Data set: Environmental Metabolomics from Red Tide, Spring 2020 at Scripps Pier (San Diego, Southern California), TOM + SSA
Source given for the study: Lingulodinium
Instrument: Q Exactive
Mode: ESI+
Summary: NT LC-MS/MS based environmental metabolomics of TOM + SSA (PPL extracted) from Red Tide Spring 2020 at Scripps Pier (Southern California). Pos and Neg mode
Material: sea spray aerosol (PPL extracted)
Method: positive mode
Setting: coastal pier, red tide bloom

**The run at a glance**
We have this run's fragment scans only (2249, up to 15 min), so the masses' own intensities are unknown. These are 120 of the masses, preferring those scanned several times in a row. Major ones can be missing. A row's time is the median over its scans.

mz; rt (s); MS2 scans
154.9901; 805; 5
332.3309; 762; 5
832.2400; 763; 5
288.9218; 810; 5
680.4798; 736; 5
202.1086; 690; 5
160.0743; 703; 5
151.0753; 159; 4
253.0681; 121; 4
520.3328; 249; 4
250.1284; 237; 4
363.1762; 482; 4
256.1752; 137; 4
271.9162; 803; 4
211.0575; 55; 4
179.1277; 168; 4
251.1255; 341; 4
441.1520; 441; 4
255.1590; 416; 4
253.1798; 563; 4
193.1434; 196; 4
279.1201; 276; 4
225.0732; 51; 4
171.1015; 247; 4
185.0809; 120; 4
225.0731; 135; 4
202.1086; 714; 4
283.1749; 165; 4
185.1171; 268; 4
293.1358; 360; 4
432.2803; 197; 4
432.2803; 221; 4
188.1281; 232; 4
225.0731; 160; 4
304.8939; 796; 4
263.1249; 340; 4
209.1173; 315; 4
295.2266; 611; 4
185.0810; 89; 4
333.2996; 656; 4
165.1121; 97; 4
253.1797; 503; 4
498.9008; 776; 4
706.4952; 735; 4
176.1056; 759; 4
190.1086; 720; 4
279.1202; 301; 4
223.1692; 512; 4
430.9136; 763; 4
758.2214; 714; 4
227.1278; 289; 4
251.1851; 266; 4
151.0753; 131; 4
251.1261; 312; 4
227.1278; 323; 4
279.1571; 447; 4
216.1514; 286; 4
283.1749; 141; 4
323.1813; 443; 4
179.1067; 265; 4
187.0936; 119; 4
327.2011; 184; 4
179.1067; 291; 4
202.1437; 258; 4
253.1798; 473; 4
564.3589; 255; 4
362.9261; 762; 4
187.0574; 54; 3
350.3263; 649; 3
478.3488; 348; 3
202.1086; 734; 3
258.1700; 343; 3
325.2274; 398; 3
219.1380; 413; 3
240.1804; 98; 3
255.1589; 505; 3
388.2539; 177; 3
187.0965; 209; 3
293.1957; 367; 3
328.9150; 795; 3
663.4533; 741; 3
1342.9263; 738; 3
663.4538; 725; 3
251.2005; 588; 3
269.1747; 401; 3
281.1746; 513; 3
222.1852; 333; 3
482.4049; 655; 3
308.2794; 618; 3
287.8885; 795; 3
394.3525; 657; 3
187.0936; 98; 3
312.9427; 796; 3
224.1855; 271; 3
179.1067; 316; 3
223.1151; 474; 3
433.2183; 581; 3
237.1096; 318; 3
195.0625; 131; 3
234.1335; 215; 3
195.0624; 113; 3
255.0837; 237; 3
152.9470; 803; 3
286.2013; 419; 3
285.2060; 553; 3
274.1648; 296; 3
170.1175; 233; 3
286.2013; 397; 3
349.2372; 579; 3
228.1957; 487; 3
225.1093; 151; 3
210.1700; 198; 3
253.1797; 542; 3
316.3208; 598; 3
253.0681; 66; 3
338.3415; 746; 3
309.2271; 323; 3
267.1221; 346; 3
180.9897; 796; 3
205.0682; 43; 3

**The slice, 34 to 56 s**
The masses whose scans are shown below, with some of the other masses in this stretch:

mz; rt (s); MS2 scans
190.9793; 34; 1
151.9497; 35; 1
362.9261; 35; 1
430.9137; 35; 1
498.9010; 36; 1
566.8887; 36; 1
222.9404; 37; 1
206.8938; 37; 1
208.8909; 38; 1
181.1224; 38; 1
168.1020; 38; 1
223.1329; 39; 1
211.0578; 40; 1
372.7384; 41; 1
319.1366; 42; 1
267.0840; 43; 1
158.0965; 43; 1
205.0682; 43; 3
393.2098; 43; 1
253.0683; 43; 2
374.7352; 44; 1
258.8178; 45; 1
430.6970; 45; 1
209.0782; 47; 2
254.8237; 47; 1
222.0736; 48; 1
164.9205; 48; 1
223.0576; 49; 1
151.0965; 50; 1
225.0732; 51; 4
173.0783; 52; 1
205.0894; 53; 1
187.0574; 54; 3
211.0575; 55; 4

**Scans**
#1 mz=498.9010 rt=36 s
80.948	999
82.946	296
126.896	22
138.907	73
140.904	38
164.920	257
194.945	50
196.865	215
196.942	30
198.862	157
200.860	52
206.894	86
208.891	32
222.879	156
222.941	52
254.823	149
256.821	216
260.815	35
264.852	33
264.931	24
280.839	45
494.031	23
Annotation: Likely salt cluster ion.

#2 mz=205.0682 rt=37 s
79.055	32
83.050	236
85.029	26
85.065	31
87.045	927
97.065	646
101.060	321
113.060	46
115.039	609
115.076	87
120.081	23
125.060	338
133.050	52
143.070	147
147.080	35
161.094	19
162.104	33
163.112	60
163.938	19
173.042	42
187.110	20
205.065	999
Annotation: Low-mass fragments fit 133.050 C5H9O4+. Ranked ion formulas (unconfirmed): C6H14NaO6+, score 0.50. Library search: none.

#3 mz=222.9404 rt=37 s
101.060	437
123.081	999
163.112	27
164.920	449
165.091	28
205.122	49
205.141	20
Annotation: No formula scored well. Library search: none.

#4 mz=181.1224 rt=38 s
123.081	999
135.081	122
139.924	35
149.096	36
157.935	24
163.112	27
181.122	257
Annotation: Ion formula C11H17O2+; adduct and structure open.

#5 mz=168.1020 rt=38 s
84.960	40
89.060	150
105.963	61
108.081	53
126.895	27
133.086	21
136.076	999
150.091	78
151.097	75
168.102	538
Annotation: Likely formula C9H13NO2 ([M+H]+, ion C9H14NO2+).
Assigned peaks:
- 108.081 C7H10N+ (C2H4O2 lost)
- 136.076 C8H10NO+ (CH4O lost)
- 150.091 C9H12NO+ (H2O lost)
- 168.102 precursor

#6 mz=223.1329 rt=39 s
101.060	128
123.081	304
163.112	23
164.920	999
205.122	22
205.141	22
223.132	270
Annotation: Likely formula C13H18O3 ([M+H]+, ion C13H19O3+). Some main peaks are unassigned, so the spectrum may be mixed.

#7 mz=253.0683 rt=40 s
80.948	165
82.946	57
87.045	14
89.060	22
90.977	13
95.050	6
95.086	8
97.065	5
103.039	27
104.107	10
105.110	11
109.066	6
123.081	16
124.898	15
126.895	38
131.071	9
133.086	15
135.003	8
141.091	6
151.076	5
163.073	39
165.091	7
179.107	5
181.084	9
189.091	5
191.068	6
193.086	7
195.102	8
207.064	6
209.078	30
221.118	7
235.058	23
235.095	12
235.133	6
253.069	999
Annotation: Best ion formula, uncertain: C10H14NaO6+. Another ion of the same compound would help confirm this.

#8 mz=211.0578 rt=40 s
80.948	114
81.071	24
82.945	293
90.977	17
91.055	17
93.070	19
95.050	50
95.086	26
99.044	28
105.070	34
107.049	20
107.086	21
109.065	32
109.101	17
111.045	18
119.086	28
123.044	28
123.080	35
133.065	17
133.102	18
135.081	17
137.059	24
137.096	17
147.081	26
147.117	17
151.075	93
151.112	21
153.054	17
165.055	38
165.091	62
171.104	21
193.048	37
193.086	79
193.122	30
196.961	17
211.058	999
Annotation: Precursor loses H2O to 193.048. Low-mass fragments fit 111.045 C6H7O2+, 109.065 C7H9O+, 99.044 C5H7O2+, 95.050 C6H7O+. No formula scored well. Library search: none.

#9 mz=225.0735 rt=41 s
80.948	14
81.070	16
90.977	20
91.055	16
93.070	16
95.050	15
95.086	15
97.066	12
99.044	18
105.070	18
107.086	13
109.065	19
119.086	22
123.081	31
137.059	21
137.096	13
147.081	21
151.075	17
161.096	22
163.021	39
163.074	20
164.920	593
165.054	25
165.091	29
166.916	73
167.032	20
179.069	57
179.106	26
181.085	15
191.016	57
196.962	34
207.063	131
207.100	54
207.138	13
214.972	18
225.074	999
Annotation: Best ion formula, uncertain: C9H14NaO5+. A better scan would help confirm this.

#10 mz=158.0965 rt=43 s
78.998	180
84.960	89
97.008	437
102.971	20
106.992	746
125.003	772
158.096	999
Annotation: Best ion formula, uncertain: C11H12N+. The call may need more than this one scan. Some main peaks are unassigned, so the spectrum may be mixed.

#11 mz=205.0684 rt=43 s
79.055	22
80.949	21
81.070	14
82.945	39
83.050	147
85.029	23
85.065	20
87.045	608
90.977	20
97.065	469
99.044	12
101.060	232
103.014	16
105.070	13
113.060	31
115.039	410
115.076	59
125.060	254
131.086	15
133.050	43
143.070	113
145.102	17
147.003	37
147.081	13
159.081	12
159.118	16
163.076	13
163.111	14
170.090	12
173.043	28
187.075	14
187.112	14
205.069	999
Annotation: Low-mass fragments fit 133.050 C5H9O4+. Ranked ion formulas (unconfirmed): C6H14NaO6+, score 0.31. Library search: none.

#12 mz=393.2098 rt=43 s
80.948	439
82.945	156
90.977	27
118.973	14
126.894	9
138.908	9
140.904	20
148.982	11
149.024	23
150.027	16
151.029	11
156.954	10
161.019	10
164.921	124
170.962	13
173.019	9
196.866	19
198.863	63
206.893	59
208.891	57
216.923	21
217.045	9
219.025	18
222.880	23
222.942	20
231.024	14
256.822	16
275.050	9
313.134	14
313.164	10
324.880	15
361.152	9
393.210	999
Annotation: Best ion formula, uncertain: C16H34NaO9+. Another ion of the same compound would help confirm this.

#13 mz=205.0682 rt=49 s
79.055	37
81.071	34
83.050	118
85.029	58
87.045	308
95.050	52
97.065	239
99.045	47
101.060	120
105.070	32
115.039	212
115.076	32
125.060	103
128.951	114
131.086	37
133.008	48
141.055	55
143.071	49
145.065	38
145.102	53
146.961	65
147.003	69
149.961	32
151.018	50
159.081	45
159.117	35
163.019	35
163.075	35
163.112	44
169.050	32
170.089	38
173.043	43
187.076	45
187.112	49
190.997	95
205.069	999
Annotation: Precursor loses CH4O to 173.043. Low-mass fragments fit 145.102 C11H13+, 131.086 C10H11+, 105.070 C8H9+, 95.050 C6H7O+. No formula scored well. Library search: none.

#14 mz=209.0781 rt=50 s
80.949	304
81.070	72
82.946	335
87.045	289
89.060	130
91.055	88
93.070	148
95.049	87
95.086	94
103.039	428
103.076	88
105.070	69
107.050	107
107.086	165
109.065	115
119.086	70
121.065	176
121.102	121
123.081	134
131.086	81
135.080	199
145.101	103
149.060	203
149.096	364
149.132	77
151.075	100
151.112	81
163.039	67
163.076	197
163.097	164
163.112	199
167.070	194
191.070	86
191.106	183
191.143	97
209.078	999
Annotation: Best ion formula, uncertain: C9H14NaO4+.
Assigned peaks:
- 81.070 C6H9+ (C3H5NaO4 lost)
- 87.045 C4H7O2+ (C5H7NaO2 lost)
- 89.060 C4H9O2+ (C5H5NaO2 lost)
- 91.055 C7H7+
- 93.070 C7H9+ (C2H5NaO4 lost)
- 95.049 C6H7O+ (C3H7NaO3 lost)
- 95.086 C7H11+ (C2H3NaO4 lost)
- 103.039 C4H7O3+ (C5H7NaO lost)
- 103.076 C5H11O2+ (C4H3NaO2 lost)
- 105.070 C8H9+
- 107.050 C7H7O+
- 107.086 C8H11+ (CH3NaO4 lost)
- 109.065 C7H9O+ (C2H5NaO3 lost)
- 121.065 C8H9O+
- 149.060 C9H9O2+
- 151.075 C9H11O2+
- 167.070 C9H11O3+
- 209.078 precursor

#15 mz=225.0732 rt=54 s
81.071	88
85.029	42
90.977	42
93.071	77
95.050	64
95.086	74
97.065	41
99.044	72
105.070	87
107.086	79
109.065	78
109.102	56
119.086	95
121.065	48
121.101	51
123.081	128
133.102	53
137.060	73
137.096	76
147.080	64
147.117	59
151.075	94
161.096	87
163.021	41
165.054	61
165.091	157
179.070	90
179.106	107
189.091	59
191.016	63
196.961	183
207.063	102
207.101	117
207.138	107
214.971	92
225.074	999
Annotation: Likely formula C9H14O5 ([M+Na]+, ion C9H14NaO5+).
Assigned peaks:
- 81.071 C6H9+ (C3H5NaO5 lost)
- 85.029 C4H5O2+ (C5H9NaO3 lost)
- 93.071 C7H9+ (C2H5NaO5 lost)
- 95.050 C6H7O+ (C3H7NaO4 lost)
- 95.086 C7H11+ (C2H3NaO5 lost)
- 97.065 C6H9O+ (C3H5NaO4 lost)
- 99.044 C5H7O2+ (C4H7NaO3 lost)
- 105.070 C8H9+
- 107.086 C8H11+ (CH3NaO5 lost)
- 109.065 C7H9O+ (C2H5NaO4 lost)
- 121.065 C8H9O+
- 137.060 C8H9O2+
- 151.075 C9H11O2+
- 165.054 C9H9O3+
- 207.063 C9H12NaO4+ (H2O lost)
- 225.074 precursor

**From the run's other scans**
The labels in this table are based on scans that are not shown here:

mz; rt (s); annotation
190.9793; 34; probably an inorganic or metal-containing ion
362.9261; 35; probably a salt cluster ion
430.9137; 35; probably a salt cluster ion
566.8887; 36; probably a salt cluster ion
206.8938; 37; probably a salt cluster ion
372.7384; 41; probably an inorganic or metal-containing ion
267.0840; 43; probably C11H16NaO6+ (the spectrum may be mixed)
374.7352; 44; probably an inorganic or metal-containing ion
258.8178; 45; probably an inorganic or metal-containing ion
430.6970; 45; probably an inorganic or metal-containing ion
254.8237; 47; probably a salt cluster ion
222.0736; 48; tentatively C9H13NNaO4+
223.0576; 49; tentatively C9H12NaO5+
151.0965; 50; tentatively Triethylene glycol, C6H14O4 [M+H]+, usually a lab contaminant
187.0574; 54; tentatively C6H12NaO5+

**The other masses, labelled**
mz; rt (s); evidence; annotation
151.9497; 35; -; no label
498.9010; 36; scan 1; probably a salt cluster ion
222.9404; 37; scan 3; no label
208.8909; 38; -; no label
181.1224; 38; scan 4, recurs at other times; C11H17O2+ (perhaps background, or a peak's tail)
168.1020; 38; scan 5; probably C9H13NO2 [M+H]+
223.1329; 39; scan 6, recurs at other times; probably C13H18O3 [M+H]+ (the spectrum may be mixed) (perhaps background, or a peak's tail)
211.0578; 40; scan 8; no label
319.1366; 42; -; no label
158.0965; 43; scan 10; tentatively C11H12N+ (the spectrum may be mixed)
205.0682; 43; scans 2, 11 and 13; no label
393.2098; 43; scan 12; tentatively C16H34NaO9+
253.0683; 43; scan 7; tentatively C10H14NaO6+
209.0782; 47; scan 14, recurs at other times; tentatively C9H14NaO4+ (perhaps background, or a peak's tail)
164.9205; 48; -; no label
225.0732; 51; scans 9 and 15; probably C9H14O5 [M+Na]+
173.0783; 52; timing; probably [M+Na]+ of the molecule that gives 151.0965 (tentatively Triethylene glycol), usually a lab contaminant
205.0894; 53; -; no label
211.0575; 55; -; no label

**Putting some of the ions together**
- At 50 s, 2 masses probably come from one molecule, tentatively Triethylene glycol (C6H14O4), usually a lab contaminant: 151.0965 [M+H]+ and 173.0783 [M+Na]+.